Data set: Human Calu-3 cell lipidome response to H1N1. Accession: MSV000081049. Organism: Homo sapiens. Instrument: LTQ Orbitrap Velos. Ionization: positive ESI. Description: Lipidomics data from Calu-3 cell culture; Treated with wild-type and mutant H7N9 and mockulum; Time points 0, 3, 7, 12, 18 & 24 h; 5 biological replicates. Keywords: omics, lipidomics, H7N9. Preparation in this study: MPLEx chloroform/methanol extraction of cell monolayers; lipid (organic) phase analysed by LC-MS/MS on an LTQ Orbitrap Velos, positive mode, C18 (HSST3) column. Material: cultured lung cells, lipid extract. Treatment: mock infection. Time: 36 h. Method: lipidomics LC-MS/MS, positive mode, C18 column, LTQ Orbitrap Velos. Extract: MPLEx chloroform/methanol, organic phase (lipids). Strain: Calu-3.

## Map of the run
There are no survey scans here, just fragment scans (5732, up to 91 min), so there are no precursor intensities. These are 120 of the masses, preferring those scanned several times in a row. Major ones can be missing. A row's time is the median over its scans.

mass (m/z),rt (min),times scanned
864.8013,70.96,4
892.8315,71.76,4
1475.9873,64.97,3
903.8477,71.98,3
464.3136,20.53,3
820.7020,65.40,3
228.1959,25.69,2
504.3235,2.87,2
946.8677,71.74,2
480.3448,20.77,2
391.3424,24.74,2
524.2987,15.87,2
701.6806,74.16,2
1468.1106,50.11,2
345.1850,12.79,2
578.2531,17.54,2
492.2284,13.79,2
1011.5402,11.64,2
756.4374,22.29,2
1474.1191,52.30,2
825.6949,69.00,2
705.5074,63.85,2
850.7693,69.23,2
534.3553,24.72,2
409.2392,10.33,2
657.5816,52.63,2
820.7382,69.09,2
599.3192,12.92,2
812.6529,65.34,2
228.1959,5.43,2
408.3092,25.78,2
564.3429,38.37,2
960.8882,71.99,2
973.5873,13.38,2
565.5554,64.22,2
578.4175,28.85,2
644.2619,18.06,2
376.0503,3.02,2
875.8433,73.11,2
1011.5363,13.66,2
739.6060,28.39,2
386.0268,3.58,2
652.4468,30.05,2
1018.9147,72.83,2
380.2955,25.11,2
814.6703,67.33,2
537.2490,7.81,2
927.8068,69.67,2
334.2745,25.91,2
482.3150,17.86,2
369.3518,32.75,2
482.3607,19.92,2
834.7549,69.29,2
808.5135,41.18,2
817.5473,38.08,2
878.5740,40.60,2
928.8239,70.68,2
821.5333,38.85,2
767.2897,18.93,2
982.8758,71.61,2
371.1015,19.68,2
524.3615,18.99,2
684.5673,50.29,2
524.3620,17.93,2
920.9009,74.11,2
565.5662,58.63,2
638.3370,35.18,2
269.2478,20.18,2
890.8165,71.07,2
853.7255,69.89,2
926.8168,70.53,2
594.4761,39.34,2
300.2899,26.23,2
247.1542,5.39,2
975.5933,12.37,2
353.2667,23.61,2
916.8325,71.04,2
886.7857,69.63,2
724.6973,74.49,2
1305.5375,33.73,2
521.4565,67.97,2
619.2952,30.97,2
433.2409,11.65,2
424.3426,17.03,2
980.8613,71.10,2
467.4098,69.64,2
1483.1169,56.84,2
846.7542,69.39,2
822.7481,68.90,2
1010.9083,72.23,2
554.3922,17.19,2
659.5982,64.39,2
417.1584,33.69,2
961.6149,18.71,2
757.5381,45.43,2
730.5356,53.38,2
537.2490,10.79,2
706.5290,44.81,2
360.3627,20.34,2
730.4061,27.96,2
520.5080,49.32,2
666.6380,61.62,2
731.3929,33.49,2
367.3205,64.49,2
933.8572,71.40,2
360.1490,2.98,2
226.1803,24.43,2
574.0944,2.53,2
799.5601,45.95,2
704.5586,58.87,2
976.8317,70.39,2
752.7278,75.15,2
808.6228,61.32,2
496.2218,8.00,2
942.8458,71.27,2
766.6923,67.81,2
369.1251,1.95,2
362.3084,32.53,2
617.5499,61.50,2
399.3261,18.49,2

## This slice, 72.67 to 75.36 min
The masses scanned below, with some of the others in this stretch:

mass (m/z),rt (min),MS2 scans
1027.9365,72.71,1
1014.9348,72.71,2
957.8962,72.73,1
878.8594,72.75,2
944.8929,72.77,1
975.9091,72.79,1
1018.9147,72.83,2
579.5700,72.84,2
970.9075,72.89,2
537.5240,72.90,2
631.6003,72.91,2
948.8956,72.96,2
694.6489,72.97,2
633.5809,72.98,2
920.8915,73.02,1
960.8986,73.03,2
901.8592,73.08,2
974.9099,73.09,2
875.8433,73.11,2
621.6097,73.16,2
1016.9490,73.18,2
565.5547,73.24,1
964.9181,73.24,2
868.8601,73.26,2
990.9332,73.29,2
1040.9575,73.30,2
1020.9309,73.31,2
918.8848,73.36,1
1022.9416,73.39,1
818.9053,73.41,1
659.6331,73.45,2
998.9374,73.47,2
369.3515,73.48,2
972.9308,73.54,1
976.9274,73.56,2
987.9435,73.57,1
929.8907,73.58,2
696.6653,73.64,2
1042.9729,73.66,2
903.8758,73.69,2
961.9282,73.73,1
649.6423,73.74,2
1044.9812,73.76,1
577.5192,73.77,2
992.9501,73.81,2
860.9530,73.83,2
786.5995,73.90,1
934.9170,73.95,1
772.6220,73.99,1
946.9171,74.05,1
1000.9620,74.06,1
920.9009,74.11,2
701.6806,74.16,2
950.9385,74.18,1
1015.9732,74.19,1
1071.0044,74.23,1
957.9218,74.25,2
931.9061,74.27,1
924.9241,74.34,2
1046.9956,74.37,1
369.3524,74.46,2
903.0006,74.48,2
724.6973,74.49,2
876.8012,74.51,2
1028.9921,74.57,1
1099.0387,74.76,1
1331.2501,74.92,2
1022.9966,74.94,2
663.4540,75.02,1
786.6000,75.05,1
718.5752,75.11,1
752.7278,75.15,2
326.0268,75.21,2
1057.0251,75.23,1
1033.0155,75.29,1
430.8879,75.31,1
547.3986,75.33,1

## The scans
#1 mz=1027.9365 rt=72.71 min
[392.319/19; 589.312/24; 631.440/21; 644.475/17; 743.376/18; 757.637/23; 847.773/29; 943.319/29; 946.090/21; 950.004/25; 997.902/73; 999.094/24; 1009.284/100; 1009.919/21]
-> Ion formula probably C65H123N2O6+. This ion alone may not settle the call.

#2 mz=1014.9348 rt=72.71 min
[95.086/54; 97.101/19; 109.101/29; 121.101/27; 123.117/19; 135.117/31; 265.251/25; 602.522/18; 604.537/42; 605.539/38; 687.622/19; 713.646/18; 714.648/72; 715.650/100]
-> Ion formula probably C65H122NO6+. The selected precursor is its M+2 isotope peak.

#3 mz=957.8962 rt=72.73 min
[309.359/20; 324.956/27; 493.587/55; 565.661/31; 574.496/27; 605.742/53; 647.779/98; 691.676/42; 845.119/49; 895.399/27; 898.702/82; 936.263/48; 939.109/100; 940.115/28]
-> Ion formula probably C61H117N2O5+. This ion alone may not settle the call.

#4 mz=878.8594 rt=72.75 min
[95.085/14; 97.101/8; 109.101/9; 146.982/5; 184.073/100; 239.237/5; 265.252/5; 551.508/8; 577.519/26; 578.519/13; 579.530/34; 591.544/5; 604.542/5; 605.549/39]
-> Small ions: 109.101 C8H13+, 97.101 C7H13+, 95.085 C7H11+.

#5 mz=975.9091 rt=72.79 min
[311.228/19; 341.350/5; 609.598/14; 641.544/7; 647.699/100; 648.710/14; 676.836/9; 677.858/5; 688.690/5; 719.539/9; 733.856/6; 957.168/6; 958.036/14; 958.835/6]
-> Ion formula probably C62H120NO6+. The selected precursor is its M+1 isotope peak.

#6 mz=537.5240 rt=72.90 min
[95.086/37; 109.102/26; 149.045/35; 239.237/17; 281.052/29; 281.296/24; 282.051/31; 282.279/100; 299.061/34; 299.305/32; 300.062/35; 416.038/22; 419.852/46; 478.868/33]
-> Small ions: 149.045 C5H9O5+, 109.102 C8H13+, 95.086 C7H11+.

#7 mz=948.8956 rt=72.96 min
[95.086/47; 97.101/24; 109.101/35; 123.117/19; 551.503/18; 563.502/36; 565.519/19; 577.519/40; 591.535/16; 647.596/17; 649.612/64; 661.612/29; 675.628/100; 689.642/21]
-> [M+NH4]+ of TG 57:1, C60H114O6 (rule-based lipid annotation).
Peak assignments:
- 689.642: C45H85O4+
- 675.628: C44H83O4+
- 661.612: C43H81O4+
- 649.612: C42H81O4+
- 647.596: C42H79O4+
- 591.535: C38H71O4+
- 577.519: C37H69O4+
- 565.519: C36H69O4+
- 563.502: C36H67O4+
- 551.503: C35H67O4+
- 123.117: C9H15+
- 109.101: C8H13+
- 97.101: C7H13+
- 95.086: C7H11+

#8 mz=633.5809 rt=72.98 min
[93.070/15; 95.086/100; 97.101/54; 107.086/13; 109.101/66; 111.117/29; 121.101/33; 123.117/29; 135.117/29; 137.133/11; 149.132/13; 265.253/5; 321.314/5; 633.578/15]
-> Ion formula probably C41H77O4+.
Peak assignments:
- 633.578: C41H77O4+ (precursor)
- 321.314: C22H41O+
- 265.253: C18H33O+
- 149.132: C11H17+
- 137.133: C10H17+
- 135.117: C10H15+
- 123.117: C9H15+
- 121.101: C9H13+
- 111.117: C8H15+
- 109.101: C8H13+
- 107.086: C8H11+
- 97.101: C7H13+
- 95.086: C7H11+
- 93.070: C7H9+

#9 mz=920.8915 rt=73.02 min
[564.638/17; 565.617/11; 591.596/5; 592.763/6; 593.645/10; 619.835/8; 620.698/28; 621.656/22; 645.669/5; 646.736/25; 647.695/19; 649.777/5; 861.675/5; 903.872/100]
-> Ion formula probably C59H116NO5+. The selected precursor is its M+2 isotope peak.

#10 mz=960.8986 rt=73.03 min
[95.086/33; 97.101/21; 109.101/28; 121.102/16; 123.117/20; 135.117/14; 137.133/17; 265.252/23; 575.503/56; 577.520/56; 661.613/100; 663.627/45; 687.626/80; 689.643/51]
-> triacylglycerol; TG 58:2; C61H114O6; [M+NH4]+.
Peak assignments:
- 689.643: C45H85O4+
- 687.626: C45H83O4+
- 663.627: C43H83O4+
- 661.613: C43H81O4+
- 577.520: C37H69O4+
- 575.503: C37H67O4+
- 265.252: C18H33O+
- 137.133: C10H17+
- 135.117: C10H15+
- 123.117: C9H15+
- 121.102: C9H13+
- 109.101: C8H13+
- 97.101: C7H13+
- 95.086: C7H11+

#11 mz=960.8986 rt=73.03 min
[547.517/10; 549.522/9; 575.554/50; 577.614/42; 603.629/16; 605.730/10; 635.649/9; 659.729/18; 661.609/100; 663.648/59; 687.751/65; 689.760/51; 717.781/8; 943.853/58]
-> Ion formula probably C61H118NO6+. A better scan would help confirm this.

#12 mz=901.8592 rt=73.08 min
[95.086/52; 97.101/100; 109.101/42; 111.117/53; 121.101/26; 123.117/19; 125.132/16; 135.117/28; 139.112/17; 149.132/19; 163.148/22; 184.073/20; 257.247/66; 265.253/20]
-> Ion formula probably C59H113O5+.
Peak assignments:
- 265.253: C18H33O+
- 257.247: C16H33O2+
- 163.148: C12H19+
- 149.132: C11H17+
- 139.112: C9H15O+
- 135.117: C10H15+
- 125.132: C9H17+
- 123.117: C9H15+
- 121.101: C9H13+
- 111.117: C8H15+
- 109.101: C8H13+
- 97.101: C7H13+
- 95.086: C7H11+

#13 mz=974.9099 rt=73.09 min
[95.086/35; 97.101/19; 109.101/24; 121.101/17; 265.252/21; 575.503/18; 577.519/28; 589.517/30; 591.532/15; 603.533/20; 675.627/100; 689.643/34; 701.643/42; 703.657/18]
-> triacylglycerol; TG 59:2; C62H116O6; [M+NH4]+. Only the total of carbons and double bonds is known.
Peak assignments:
- 703.657: C46H87O4+
- 701.643: C46H85O4+
- 689.643: C45H85O4+
- 675.627: C44H83O4+
- 603.533: C39H71O4+
- 589.517: C38H69O4+
- 577.519: C37H69O4+
- 575.503: C37H67O4+
- 265.252: C18H33O+
- 121.101: C9H13+
- 109.101: C8H13+
- 97.101: C7H13+
- 95.086: C7H11+

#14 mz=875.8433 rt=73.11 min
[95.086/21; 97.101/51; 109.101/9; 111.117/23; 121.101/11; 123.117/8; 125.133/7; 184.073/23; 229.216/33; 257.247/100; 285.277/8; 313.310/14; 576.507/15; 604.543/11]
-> Likely formula C57H110O5 ([M+H]+, ion C57H111O5+). Class: Glycerolipids.
Peak assignments:
- 604.543: C39H72O4+•
- 313.310: C20H41O2+
- 257.247: C16H33O2+
- 229.216: C14H29O2+
- 125.133: C9H17+
- 123.117: C9H15+
- 121.101: C9H13+
- 111.117: C8H15+
- 109.101: C8H13+
- 97.101: C7H13+
- 95.086: C7H11+

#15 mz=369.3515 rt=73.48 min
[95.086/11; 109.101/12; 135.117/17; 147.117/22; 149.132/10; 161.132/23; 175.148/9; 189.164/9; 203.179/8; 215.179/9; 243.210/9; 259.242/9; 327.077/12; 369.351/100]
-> The ion is C27H45+. Class: Steroids and steroid derivatives.
Peak assignments:
- 369.351: C27H45+ (precursor)
- 259.242: C19H31+
- 243.210: C18H27+
- 215.179: C16H23+
- 203.179: C15H23+
- 189.164: C14H21+
- 175.148: C13H19+
- 161.132: C12H17+
- 149.132: C11H17+
- 147.117: C11H15+
- 135.117: C10H15+
- 109.101: C8H13+
- 95.086: C7H11+

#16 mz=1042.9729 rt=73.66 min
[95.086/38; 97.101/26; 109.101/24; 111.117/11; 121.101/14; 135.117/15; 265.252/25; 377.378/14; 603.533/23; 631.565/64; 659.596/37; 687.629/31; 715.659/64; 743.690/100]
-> Ion formula probably C67H128NO6+.
Peak assignments:
- 743.690: C49H91O4+
- 715.659: C47H87O4+
- 687.629: C45H83O4+
- 659.596: C43H79O4+
- 631.565: C41H75O4+
- 603.533: C39H71O4+
- 377.378: C26H49O+
- 265.252: C18H33O+
- 135.117: C10H15+
- 121.101: C9H13+
- 111.117: C8H15+
- 109.101: C8H13+
- 97.101: C7H13+
- 95.086: C7H11+

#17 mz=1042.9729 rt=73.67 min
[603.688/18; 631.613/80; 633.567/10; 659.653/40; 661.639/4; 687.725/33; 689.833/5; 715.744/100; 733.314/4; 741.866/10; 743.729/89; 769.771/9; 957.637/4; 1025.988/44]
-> Ion formula probably C67H128NO6+.

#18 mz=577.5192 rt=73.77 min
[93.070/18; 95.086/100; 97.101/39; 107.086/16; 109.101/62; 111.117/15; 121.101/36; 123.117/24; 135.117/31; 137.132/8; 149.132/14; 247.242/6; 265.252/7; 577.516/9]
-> The ion is C37H69O4+. Class: Glycerolipids.
Peak assignments:
- 577.516: C37H69O4+ (precursor)
- 265.252: C18H33O+
- 247.242: C18H31+
- 149.132: C11H17+
- 137.132: C10H17+
- 135.117: C10H15+
- 123.117: C9H15+
- 121.101: C9H13+
- 111.117: C8H15+
- 109.101: C8H13+
- 107.086: C8H11+
- 97.101: C7H13+
- 95.086: C7H11+
- 93.070: C7H9+

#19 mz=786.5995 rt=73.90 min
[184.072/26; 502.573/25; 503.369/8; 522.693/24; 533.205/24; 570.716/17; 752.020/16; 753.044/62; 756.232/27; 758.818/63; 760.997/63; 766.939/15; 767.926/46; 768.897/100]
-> Ion formula probably C44H85NO8P+.

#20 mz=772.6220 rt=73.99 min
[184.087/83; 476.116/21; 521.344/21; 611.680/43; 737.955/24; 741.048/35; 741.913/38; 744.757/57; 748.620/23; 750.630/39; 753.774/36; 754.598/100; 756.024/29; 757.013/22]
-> Ion formula probably C44H87NO7P+.

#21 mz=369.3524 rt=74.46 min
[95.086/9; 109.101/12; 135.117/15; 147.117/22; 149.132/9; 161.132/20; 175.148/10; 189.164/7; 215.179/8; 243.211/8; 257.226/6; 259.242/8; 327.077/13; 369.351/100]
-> The ion is C27H45+. Class: Steroids and steroid derivatives.
Peak assignments:
- 369.351: C27H45+ (precursor)
- 259.242: C19H31+
- 257.226: C19H29+
- 243.211: C18H27+
- 215.179: C16H23+
- 189.164: C14H21+
- 175.148: C13H19+
- 161.132: C12H17+
- 149.132: C11H17+
- 147.117: C11H15+
- 135.117: C10H15+
- 109.101: C8H13+
- 95.086: C7H11+

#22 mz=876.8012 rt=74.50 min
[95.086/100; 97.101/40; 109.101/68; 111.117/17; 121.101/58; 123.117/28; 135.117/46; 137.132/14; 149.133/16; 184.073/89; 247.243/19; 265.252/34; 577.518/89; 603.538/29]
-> Lipid: TG 52:2 (C55H102O6, [M+NH4]+). Only the total of carbons and double bonds is known.
Peak assignments:
- 577.518: C37H69O4+
- 265.252: C18H33O+
- 247.243: C18H31+
- 149.133: C11H17+
- 137.132: C10H17+
- 135.117: C10H15+
- 123.117: C9H15+
- 121.101: C9H13+
- 111.117: C8H15+
- 109.101: C8H13+
- 97.101: C7H13+
- 95.086: C7H11+

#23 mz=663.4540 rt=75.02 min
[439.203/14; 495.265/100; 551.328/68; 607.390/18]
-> [M+H]+ of C42H63O4P, probably Tris(2,4-di-tert-butylphenyl)phosphate, CC(C)(C)c1ccc(OP(=O)(Oc2ccc(C(C)(C)C)cc2C(C)(C)C)Oc2ccc(C(C)(C)C)cc2C(C)(C)C)c(C(C)(C)C)c1. Class: Organic phosphoric acids and derivatives.
Peak assignments:
- 607.390: C38H56O4P+ (loss of C4H8)
- 551.328: C34H48O4P+
- 495.265: C30H40O4P+
- 439.203: C26H32O4P+
Candidates for C42H63O4P [M+H]+, with the chance of each:
- Tris(2,4-di-tert-butylphenyl)phosphate, CC(C)(C)c1ccc(OP(=O)(Oc2ccc(C(C)(C)C)cc2C(C)(C)C)Oc2ccc(C(C)(C)C)cc2C(C)(C)C)c(C(C)(C)C)c1 (0.80)
- tris(3,5-ditert-butylphenyl) phosphate, CC(C)(C)c1cc(OP(=O)(Oc2cc(C(C)(C)C)cc(C(C)(C)C)c2)Oc2cc(C(C)(C)C)cc(C(C)(C)C)c2)cc(C(C)(C)C)c1 (0.04)
- other (0.16)

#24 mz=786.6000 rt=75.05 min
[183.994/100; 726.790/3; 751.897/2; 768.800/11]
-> Ion formula probably C44H85NO8P+. Class: Glycerophospholipids.

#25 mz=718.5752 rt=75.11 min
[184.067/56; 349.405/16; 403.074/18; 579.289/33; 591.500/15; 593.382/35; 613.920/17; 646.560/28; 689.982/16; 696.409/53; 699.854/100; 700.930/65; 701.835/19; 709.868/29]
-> Ion formula probably C40H81NO7P+.

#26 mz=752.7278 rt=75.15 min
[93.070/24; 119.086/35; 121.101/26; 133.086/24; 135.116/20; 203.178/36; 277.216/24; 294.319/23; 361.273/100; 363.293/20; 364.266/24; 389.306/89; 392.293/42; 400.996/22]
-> Ion formula probably C51H94NO2+. A better scan would help confirm this.

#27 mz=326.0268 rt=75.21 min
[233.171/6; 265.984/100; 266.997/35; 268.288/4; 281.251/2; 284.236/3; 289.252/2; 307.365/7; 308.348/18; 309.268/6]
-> Reads as inorganic or metal-containing ion. A better scan would help confirm this.

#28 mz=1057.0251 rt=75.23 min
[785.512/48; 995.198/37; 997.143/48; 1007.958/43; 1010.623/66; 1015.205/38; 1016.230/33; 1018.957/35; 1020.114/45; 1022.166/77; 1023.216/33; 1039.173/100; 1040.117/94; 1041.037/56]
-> Ion formula probably C69H134NO5+. Some main peaks are unassigned, so the spectrum may be mixed.

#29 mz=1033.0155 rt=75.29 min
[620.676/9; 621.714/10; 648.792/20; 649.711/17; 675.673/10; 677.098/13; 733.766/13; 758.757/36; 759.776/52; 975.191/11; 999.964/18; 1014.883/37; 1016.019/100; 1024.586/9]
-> Ion formula probably C67H132NO5+. The selected precursor is its M+2 isotope peak.

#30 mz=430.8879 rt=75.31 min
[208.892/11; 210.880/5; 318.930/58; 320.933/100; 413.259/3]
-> Reads as inorganic or metal-containing ion. A better scan would help confirm this.

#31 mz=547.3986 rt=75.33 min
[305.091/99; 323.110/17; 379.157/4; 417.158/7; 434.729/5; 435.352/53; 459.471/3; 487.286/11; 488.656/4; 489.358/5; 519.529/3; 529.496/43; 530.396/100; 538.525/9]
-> The ion is C33H55O6+. A better scan would help confirm this. Some main peaks are unassigned, so the spectrum may be mixed.

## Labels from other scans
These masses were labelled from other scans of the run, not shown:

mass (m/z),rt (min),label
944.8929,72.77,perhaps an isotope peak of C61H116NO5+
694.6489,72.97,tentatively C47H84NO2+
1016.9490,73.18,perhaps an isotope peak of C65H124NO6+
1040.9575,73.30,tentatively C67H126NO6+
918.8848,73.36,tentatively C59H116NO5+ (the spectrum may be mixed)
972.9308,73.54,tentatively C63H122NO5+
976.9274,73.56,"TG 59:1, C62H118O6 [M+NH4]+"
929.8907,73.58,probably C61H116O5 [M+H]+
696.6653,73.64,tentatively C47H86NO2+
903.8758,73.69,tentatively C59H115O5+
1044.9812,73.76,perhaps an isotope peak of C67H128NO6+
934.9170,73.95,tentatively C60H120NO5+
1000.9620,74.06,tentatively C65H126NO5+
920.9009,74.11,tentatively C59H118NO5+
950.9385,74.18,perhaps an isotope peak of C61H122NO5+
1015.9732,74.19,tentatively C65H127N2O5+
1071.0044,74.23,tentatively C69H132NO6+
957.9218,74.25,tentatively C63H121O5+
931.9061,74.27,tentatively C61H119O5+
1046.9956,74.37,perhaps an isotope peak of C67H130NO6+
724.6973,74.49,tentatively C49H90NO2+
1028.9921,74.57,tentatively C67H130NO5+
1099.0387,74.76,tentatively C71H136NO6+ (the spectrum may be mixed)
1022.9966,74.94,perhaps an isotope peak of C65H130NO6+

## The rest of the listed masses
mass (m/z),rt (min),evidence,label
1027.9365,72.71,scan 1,tentatively C65H123N2O6+
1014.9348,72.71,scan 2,perhaps an isotope peak of C65H122NO6+
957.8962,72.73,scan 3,tentatively C61H117N2O5+
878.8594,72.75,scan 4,unknown
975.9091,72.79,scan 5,perhaps an isotope peak of C62H120NO6+
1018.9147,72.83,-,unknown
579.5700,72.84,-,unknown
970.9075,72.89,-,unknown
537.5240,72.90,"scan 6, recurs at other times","unknown (perhaps background, or a peak's tail)"
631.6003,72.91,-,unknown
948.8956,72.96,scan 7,"TG 57:1, C60H114O6 [M+NH4]+"
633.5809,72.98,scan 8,tentatively C41H77O4+
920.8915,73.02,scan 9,perhaps an isotope peak of C59H116NO5+
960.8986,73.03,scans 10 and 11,"TG 58:2, C61H114O6 [M+NH4]+"
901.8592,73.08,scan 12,tentatively C59H113O5+
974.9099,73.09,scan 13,"TG 59:2, C62H116O6 [M+NH4]+"
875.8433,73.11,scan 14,probably C57H110O5 [M+H]+
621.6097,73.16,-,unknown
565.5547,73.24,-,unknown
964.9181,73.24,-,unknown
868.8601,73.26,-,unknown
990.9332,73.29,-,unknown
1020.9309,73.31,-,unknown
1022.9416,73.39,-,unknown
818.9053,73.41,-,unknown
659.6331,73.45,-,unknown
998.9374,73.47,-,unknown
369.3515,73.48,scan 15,C27H45+
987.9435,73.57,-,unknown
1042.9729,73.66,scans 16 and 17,tentatively C67H128NO6+
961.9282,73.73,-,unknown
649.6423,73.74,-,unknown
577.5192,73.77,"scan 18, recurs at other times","C37H69O4+ (perhaps background, or a peak's tail)"
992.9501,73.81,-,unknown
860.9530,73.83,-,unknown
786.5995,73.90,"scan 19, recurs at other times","tentatively C44H85NO8P+ (perhaps background, or a peak's tail)"
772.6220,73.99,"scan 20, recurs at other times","tentatively C44H87NO7P+ (perhaps background, or a peak's tail)"
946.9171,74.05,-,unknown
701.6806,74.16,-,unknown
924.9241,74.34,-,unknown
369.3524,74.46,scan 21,C27H45+
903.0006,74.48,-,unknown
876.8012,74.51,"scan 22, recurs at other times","TG 52:2, C55H102O6 [M+NH4]+ (perhaps background, or a peak's tail)"
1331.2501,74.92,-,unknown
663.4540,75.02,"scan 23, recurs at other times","likely Tris(2,4-di-tert-butylphenyl)phosphate, C42H63O4P [M+H]+, usually a lab contaminant (perhaps background, or a peak's tail)"
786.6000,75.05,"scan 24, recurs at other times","tentatively C44H85NO8P+ (perhaps background, or a peak's tail)"
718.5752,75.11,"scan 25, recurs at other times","tentatively C40H81NO7P+ (perhaps background, or a peak's tail)"
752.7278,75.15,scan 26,tentatively C51H94NO2+
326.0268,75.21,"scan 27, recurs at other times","probably an inorganic or metal-containing ion (perhaps background, or a peak's tail)"
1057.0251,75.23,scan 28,tentatively C69H134NO5+ (the spectrum may be mixed)
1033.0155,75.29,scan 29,perhaps an isotope peak of C67H132NO5+
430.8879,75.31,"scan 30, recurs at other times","probably an inorganic or metal-containing ion (perhaps background, or a peak's tail)"
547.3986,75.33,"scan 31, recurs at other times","probably C33H55O6+ (the spectrum may be mixed) (perhaps background, or a peak's tail)"